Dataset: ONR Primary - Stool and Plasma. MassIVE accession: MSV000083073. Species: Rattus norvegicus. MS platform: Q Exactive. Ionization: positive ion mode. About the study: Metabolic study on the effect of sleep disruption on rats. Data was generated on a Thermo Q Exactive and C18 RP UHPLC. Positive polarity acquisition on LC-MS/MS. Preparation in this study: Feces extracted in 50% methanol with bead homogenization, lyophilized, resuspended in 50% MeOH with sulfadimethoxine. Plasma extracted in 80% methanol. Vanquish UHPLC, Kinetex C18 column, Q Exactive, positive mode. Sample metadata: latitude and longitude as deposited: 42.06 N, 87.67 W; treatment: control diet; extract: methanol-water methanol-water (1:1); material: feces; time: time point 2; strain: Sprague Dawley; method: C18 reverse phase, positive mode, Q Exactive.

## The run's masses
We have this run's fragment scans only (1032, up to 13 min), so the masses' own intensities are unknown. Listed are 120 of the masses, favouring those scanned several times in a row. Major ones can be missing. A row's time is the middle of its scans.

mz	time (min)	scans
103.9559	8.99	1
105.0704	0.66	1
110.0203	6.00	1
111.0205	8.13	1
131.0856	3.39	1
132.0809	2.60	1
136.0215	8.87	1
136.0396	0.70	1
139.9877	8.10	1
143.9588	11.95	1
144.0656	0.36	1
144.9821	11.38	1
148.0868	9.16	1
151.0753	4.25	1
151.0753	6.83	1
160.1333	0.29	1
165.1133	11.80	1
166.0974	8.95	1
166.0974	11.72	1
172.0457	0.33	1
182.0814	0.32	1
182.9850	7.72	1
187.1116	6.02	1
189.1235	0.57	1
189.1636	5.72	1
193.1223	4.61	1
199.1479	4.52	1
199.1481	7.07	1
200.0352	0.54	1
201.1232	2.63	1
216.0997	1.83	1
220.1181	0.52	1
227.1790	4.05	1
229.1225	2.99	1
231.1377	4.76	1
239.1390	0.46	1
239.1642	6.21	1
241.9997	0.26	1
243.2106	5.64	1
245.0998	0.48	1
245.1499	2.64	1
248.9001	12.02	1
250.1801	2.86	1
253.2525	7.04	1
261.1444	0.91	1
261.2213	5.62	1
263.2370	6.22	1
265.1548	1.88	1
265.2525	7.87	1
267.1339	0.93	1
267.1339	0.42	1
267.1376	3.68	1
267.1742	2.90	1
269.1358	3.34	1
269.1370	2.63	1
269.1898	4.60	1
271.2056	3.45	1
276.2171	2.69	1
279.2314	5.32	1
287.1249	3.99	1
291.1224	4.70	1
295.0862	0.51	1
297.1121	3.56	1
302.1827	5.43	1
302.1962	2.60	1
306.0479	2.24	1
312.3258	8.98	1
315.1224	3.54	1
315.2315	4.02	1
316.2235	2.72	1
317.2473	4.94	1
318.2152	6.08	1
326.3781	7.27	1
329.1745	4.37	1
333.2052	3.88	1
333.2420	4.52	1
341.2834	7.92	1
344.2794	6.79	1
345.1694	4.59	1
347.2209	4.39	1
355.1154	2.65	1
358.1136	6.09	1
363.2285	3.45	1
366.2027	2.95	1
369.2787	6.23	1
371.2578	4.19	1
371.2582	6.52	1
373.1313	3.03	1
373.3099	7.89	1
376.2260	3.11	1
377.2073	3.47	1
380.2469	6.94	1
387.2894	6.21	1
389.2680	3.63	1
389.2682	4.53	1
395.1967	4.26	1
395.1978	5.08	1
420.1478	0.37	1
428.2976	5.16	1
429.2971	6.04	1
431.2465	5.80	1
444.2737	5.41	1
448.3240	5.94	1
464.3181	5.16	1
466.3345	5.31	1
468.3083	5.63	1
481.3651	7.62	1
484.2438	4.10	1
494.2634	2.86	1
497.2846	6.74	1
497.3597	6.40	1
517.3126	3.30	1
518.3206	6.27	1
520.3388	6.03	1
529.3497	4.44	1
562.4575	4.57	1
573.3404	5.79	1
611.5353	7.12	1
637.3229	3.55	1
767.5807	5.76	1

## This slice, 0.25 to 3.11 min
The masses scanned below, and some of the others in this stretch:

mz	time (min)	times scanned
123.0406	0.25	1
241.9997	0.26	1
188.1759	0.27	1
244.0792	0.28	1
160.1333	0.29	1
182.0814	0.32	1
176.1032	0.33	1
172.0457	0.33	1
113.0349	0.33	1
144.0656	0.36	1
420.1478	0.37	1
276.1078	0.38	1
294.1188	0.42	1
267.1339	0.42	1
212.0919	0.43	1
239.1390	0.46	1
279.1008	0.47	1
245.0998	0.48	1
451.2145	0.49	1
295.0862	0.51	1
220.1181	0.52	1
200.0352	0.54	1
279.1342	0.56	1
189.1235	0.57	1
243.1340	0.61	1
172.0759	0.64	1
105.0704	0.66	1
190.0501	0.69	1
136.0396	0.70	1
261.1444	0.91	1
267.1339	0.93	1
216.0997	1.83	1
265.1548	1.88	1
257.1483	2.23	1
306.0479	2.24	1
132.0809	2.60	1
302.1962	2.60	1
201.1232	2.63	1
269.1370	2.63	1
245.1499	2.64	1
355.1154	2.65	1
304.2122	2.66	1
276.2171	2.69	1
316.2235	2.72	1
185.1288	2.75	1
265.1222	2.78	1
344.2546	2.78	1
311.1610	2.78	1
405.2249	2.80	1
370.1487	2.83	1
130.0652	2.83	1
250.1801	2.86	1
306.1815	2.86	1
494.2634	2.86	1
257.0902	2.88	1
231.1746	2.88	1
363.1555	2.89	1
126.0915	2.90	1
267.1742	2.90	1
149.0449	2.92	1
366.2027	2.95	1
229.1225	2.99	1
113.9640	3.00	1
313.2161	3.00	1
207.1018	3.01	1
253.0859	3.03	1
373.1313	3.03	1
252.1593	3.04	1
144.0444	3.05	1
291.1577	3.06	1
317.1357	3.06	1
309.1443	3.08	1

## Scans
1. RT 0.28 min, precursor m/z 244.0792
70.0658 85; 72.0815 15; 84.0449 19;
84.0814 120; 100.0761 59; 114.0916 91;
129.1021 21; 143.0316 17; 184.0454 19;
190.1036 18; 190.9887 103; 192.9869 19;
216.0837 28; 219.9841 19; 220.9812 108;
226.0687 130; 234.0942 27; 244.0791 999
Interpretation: C8H15NNaO6+; most likely C8H15NO6 as [M+Na]+. No structure assigned. Confidence 0.91.
Chance of each structure for C8H15NO6 [M+Na]+: CN(C=O)C1C(O)OC(CO)C(O)C1O (0.21); N-acetylglucosamine, CC(=O)NC1C(O)OC(CO)C(O)C1O (0.17); none of these (0.62)
Peak assignments: 244.0791 C8H15NNaO6+ (precursor); 226.0687 C8H13NNaO5+ loss of H2O; 216.0837 C7H15NNaO5+ loss of CO; 143.0316 C4H8NaO4+; 114.0916 C6H12NO+; 100.0761 C5H10NO+; 84.0814 C5H10N+; 84.0449 C4H6NO+; 72.0815 C4H10N+; 70.0658 C4H8N+

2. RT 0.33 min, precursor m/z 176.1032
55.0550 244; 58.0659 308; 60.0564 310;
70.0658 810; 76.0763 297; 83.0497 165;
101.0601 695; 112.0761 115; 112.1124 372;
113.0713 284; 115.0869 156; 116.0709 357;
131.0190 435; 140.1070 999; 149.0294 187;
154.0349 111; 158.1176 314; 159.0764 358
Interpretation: C6H14N3O3+; most likely C6H13N3O3 as [M+H]+. No structure assigned. Confidence 0.94.
Chance of each structure for C6H13N3O3 [M+H]+: Citrulline, NC(=O)NCCCC(N)C(=O)O (0.29); 5-Guanidino-2-hydroxypentanoic acid, N=C(N)NCCCC(O)C(=O)O (0.11); none of these (0.60)
Peak assignments: 159.0764 C6H11N2O3+ loss of NH3; 116.0709 C5H10NO2+ loss of CH4N2O; 115.0869 C5H11N2O+ loss of CH3NO2; 113.0713 C5H9N2O+ loss of CH5NO2; 101.0601 C5H9O2+ loss of CH5N3O; 83.0497 C5H7O+ loss of CH7N3O2; 76.0763 C3H10NO+; 70.0658 C4H8N+; 58.0659 C3H8N+; 55.0550 C4H7+

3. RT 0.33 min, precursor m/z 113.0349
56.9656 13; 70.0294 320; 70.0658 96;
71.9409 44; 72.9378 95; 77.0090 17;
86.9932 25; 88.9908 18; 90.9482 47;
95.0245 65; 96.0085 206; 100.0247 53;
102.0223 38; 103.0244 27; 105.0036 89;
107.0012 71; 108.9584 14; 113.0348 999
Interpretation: C4H5N2O2+; most likely C4H4N2O2 as [M+H]+. No structure assigned. Confidence 0.94.
Chance of each structure for C4H4N2O2 [M+H]+: Uracil, O=c1cc[nH]c(=O)[nH]1 (0.49); 4-iminooxazin-3-one, N=c1cco[nH]c1=O (0.03); none of these (0.48)
Peak assignments: 113.0348 C4H5N2O2+ (precursor); 96.0085 C4H2NO2+ loss of NH3; 95.0245 C4H3N2O+ loss of H2O; 70.0294 C3H4NO+ loss of HNCO

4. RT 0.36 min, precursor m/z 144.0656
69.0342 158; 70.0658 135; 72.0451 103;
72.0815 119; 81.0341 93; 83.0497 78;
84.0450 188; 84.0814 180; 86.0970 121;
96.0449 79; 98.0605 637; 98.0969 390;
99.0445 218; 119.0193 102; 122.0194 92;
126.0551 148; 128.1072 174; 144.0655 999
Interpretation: The ion is C6H10NO3+. Possibly formed in the source. Confidence 0.98.
Peak assignments: 144.0655 C6H10NO3+ (precursor); 126.0551 C6H8NO2+ loss of H2O; 99.0445 C5H7O2+ loss of CH3NO; 98.0605 C5H8NO+ loss of CH2O2; 96.0449 C5H6NO+ loss of CH4O2; 84.0450 C4H6NO+ loss of C2H4O2; 83.0497 C5H7O+ loss of CH3NO2; 81.0341 C5H5O+ loss of CH5NO2; 72.0815 C4H10N+ loss of C2O3; 72.0451 C3H6NO+ loss of C3H4O2; 70.0658 C4H8N+ loss of C2H2O3; 69.0342 C4H5O+ loss of C2H5NO2

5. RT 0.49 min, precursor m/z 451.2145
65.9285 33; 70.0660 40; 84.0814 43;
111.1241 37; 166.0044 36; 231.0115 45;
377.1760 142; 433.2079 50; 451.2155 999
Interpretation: Tentative composition C17H35N6O4S2+. Another ion of the same compound would help confirm this.

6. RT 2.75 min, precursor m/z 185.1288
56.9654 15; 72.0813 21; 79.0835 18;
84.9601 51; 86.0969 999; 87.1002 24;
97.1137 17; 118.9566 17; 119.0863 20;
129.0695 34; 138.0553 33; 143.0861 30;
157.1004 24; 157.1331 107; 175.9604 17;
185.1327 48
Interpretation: Tentative composition C9H17N2O2+. This scan alone may not settle the call. Confidence 0.81.
Peak assignments: 157.1331 C8H17N2O+ loss of CO; 86.0969 C5H12N+ loss of C4H5NO2

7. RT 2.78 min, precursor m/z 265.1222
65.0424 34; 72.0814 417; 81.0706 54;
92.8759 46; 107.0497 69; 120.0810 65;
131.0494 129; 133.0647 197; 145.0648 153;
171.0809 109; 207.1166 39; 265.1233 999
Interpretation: Small ions: 120.0810 C8H10N+, 107.0497 C7H7O+, 81.0706 C6H9+, 72.0814 C4H10N+. Commonly read as 120.0810 (phenylalanine immonium), though other structures fit. No confident formula. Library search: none.

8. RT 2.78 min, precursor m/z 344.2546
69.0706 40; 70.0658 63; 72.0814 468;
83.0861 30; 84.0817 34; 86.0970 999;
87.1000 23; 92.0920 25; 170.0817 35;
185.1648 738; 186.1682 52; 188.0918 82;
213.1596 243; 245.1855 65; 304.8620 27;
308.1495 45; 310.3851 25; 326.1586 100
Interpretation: C17H34N3O4+; most likely C17H33N3O4 as [M+H]+. No structure assigned. Confidence 0.98. Class: Polypeptides.
Chance of each structure for C17H33N3O4 [M+H]+: Val-Ile-Ile, CCC(C)C(NC(=O)C(NC(=O)C(N)C(C)C)C(C)CC)C(=O)O (0.06); Val-Ile-Leu, CCC(C)C(NC(=O)C(N)C(C)C)C(=O)NC(CC(C)C)C(=O)O (0.04); Val-Leu-Ile, CCC(C)C(NC(=O)C(CC(C)C)NC(=O)C(N)C(C)C)C(=O)O (0.03); none of these (0.87)
Peak assignments: 245.1855 C12H25N2O3+ loss of C5H9NO; 213.1596 C11H21N2O2+; 188.0918 C8H14NO4+; 185.1648 C10H21N2O+; 86.0970 C5H12N+; 72.0814 C4H10N+; 70.0658 C4H8N+

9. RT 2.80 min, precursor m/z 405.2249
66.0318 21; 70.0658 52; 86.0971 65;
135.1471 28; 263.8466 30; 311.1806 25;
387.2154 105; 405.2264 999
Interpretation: Losses from the precursor: H2O to 387.2154. Small ions: 86.0971 C5H12N+, 70.0658 C4H8N+. Commonly read as 86.0971 (leucine or isoleucine immonium), 70.0658 (proline immonium), though other structures fit. No confident formula. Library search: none.

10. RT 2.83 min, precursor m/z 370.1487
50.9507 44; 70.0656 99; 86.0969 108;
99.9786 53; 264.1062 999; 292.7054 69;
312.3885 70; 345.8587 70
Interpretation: Small ions: 86.0969 C5H12N+, 70.0656 C4H8N+. No confident formula. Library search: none.

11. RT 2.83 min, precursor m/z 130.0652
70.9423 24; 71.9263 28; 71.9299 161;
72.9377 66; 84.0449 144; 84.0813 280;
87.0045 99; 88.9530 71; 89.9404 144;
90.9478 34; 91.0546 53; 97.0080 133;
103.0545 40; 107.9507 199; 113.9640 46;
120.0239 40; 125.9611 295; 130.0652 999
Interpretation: Tentative composition C9H8N+. Much of the strong signal is not assigned to this ion.

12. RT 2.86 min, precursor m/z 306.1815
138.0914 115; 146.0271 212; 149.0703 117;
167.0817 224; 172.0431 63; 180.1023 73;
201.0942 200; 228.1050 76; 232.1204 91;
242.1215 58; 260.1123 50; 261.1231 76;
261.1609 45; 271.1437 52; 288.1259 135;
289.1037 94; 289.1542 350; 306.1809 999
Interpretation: Tentative composition C16H24N3O3+. This scan alone may not settle the call. Confidence 0.80.
Peak assignments: 306.1809 C16H24N3O3+ (precursor); 289.1542 C16H21N2O3+ loss of NH3; 271.1437 C16H19N2O2+ loss of H2O + NH3; 261.1609 C15H21N2O2+ loss of CH3NO; 261.1231 C14H17N2O3+ loss of C2H7N; 232.1204 C13H16N2O2+•; 180.1023 C10H14NO2+; 167.0817 C8H11N2O2+; 149.0703 C8H9N2O+; 138.0914 C8H12NO+

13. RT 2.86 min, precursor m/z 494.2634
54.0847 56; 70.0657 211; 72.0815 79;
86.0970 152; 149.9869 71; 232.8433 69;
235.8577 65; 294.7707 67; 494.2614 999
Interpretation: C26H37N3NaO5+; most likely C26H37N3O5 as [M+Na]+. No structure assigned. Confidence 0.80. Class: Phenols. Another ion of the same compound would help confirm this.
Peak assignments: 494.2614 C26H37N3NaO5+ (precursor); 86.0970 C5H12N+; 72.0815 C4H10N+; 70.0657 C4H8N+

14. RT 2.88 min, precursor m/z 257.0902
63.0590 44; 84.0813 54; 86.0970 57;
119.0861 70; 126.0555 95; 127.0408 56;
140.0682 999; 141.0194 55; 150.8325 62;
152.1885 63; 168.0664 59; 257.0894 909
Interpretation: Tentative composition C12H14N2NaO3+. Another ion of the same compound would help confirm this.

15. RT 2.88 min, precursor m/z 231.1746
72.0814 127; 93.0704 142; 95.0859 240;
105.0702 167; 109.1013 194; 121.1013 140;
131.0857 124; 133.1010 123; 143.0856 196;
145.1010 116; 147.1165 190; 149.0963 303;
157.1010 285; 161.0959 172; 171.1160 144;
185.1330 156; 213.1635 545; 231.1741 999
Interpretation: Losses from the precursor: H2O to 213.1635, C2H6O to 185.1330. Small ions: 157.1010 C12H13+, 149.0963 C10H13O+, 147.1165 C11H15+, 145.1010 C11H13+, 143.0856 C11H11+, 133.1010 C10H13+, 131.0857 C10H11+, 121.1013 C9H13+, 109.1013 C8H13+, 105.0702 C8H9+, 95.0859 C7H11+, 93.0704 C7H9+. No confident formula. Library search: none.

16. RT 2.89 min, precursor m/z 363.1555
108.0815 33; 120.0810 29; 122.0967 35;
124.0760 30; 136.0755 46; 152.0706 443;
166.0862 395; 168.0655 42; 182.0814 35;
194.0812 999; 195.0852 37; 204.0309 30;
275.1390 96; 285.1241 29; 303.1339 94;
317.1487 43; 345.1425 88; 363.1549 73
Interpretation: Tentative composition C18H23N2O6+. Confidence 0.50.
Peak assignments: 363.1549 C18H23N2O6+ (precursor); 303.1339 C16H19N2O4+ loss of C2H4O2; 275.1390 C15H19N2O3+ loss of C3H4O3; 194.0812 C10H12NO3+; 168.0655 C8H10NO3+; 166.0862 C9H12NO2+; 152.0706 C8H10NO2+; 136.0755 C8H10NO+

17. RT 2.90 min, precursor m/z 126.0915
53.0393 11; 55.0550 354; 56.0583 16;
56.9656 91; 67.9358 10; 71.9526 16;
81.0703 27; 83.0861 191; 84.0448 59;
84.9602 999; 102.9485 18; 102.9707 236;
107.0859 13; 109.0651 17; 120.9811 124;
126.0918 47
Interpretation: The ion is C7H12NO+. Much of the strong signal is not assigned to this ion.

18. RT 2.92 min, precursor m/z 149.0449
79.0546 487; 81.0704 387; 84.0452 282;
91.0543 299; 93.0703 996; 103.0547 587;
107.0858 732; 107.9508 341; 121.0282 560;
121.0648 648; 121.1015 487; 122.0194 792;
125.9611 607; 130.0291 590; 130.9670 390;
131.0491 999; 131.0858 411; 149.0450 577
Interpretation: Small ions: 84.0452 C4H6NO+, 79.0546 C6H7+. Commonly read as 84.0452 (glutamate or glutamine fragment), though other structures fit. No confident formula. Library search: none.

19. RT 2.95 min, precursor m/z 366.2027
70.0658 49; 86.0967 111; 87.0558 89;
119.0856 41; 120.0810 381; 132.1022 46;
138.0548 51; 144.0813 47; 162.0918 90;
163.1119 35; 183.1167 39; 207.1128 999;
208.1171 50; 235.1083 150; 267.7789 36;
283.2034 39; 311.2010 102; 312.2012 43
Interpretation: C18H28N3O5+; most likely C18H27N3O5 as [M+H]+. No structure assigned. Confidence 0.97. Class: Polypeptides.
Chance of each structure for C18H27N3O5 [M+H]+: Ser-Phe-Leu, CC(C)CC(NC(=O)C(Cc1ccccc1)NC(=O)C(N)CO)C(=O)O (0.20); Ser-Phe-Ile, CCC(C)C(NC(=O)C(Cc1ccccc1)NC(=O)C(N)CO)C(=O)O (0.14); none of these (0.66)
Peak assignments: 235.1083 C12H15N2O3+; 207.1128 C11H15N2O2+; 162.0918 C10H12NO+; 144.0813 C10H10N+; 138.0548 C7H8NO2+; 132.1022 C6H14NO2+; 120.0810 C8H10N+; 119.0856 C9H11+; 87.0558 C3H7N2O+; 86.0967 C5H12N+; 70.0658 C4H8N+

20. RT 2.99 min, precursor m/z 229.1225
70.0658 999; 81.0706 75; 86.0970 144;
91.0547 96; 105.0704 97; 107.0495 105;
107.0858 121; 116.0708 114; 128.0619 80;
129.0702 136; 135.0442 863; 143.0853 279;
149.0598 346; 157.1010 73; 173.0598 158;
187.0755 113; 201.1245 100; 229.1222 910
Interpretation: Losses from the precursor: C3H6 to 187.0755, C4H8 to 173.0598. Small ions: 157.1010 C12H13+, 143.0853 C11H11+, 129.0702 C10H9+, 107.0858 C8H11+, 107.0495 C7H7O+, 105.0704 C8H9+, 91.0547 C7H7+, 86.0970 C5H12N+, 81.0706 C6H9+, 70.0658 C4H8N+. Commonly read as 70.0658 (proline immonium), though other structures fit. No confident formula. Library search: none.

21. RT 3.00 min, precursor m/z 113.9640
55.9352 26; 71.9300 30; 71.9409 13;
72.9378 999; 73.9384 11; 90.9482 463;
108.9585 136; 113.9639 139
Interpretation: Probably not a sample metabolite as such: iron adduct ion, FeC2H4NO+. Confidence 0.97.

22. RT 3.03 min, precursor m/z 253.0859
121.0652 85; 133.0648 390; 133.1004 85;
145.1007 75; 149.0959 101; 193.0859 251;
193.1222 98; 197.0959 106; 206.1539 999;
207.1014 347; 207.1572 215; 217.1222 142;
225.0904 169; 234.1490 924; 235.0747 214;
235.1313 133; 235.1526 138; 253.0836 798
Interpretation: Tentative composition C16H13O3+. Another ion of the same compound would help confirm this.

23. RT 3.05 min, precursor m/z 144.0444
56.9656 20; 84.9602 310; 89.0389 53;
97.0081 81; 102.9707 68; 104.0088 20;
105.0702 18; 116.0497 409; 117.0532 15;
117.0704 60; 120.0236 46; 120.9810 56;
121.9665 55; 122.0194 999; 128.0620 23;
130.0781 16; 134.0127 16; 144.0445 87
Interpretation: Tentative composition C9H6NO+. This scan alone may not settle the call. Much of the strong signal is not assigned to this ion.

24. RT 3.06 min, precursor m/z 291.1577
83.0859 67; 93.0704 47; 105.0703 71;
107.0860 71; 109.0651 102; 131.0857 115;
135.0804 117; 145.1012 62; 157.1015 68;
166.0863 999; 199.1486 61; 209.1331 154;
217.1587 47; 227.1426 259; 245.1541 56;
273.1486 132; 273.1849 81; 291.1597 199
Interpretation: Tentative composition C17H23O4+.

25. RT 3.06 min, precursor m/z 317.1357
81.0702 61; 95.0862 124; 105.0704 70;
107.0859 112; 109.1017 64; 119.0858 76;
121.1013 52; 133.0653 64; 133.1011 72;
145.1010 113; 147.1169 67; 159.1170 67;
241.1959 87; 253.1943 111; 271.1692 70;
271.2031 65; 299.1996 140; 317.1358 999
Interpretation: Tentative composition C16H22NaO5+. Confidence 0.56.
Peak assignments: 317.1358 C16H22NaO5+ (precursor); 159.1170 C12H15+; 147.1169 C11H15+; 145.1010 C11H13+; 133.1011 C10H13+; 133.0653 C9H9O+; 121.1013 C9H13+; 119.0858 C9H11+; 109.1017 C8H13+; 107.0859 C8H11+; 105.0704 C8H9+; 95.0862 C7H11+; 81.0702 C6H9+

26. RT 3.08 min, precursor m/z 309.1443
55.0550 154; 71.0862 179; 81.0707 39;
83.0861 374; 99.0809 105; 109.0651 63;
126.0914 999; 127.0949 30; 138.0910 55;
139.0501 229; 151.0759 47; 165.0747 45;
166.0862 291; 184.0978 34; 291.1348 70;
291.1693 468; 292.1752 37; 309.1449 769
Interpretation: C15H21N2O5+; most likely C15H20N2O5 as [M+H]+. No structure assigned. This scan alone may not settle the call. Confidence 0.89.
Peak assignments: 309.1449 C15H21N2O5+ (precursor); 291.1348 C15H19N2O4+ loss of H2O; 166.0862 C9H12NO2+; 151.0759 C9H11O2+; 139.0501 C6H7N2O2+; 138.0910 C8H12NO+; 126.0914 C7H12NO+; 109.0651 C7H9O+; 99.0809 C6H11O+; 83.0861 C6H11+; 71.0862 C5H11+; 55.0550 C4H7+

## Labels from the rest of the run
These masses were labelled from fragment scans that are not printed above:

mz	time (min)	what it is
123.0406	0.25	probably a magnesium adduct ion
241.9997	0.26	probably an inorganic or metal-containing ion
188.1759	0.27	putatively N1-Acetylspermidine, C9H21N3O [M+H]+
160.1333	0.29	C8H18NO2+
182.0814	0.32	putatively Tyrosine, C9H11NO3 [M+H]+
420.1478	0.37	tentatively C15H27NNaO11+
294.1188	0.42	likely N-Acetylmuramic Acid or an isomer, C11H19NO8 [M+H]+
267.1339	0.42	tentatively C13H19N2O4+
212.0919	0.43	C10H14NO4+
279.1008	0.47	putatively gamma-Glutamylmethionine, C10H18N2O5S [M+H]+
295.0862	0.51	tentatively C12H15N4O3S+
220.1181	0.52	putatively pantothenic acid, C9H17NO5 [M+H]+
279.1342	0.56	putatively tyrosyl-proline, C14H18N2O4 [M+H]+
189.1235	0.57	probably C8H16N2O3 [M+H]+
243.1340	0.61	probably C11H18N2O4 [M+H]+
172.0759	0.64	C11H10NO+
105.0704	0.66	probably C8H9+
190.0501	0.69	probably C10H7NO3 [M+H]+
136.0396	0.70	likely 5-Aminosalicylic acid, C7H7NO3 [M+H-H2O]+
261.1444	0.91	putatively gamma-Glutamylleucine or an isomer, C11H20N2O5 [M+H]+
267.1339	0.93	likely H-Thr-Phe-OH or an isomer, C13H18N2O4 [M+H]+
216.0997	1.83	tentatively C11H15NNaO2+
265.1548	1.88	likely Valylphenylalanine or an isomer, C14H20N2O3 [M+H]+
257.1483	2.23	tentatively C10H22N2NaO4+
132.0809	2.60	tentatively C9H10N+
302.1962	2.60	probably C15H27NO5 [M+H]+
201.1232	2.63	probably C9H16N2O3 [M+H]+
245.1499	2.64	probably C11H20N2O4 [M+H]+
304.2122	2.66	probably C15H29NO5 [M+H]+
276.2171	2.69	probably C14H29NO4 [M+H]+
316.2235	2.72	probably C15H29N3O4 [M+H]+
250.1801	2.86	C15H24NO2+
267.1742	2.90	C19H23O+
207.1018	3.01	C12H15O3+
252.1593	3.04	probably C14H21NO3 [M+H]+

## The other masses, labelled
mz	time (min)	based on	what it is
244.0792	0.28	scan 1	probably C8H15NO6 [M+Na]+
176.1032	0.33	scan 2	probably C6H13N3O3 [M+H]+
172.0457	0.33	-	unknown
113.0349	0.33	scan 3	probably C4H4N2O2 [M+H]+
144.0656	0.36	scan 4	C6H10NO3+
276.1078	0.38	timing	probably [M+H-H2O]+ of the molecule that gives 294.1188 (likely N-Acetylmuramic Acid or an isomer)
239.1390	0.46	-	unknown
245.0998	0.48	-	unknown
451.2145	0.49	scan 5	tentatively C17H35N6O4S2+
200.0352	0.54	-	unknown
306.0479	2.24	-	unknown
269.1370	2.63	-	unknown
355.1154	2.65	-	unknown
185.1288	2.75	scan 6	tentatively C9H17N2O2+
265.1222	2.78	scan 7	unknown
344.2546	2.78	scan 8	probably C17H33N3O4 [M+H]+
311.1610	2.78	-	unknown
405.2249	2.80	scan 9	unknown
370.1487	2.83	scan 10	unknown
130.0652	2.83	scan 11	tentatively C9H8N+ (the spectrum may be mixed)
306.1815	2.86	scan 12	tentatively C16H24N3O3+
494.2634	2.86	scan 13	probably C26H37N3O5 [M+Na]+
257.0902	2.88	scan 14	tentatively C12H14N2NaO3+
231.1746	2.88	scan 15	unknown
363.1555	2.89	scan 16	tentatively C18H23N2O6+
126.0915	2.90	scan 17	probably C7H12NO+ (the spectrum may be mixed)
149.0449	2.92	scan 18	unknown
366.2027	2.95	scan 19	probably C18H27N3O5 [M+H]+
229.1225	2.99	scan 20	unknown
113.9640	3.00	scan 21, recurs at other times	probably an iron adduct ion (perhaps background, or a peak's tail)
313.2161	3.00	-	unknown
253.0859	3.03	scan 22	tentatively C16H13O3+
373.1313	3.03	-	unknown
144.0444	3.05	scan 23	tentatively C9H6NO+ (the spectrum may be mixed)
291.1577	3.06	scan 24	tentatively C17H23O4+
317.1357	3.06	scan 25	tentatively C16H22NaO5+
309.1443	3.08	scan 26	probably C15H20N2O5 [M+H]+

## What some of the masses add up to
- At 0.42 min, 2 masses probably come from one molecule, likely N-Acetylmuramic Acid or an isomer (C11H19NO8): 294.1188 [M+H]+ and 276.1078 [M+H-H2O]+.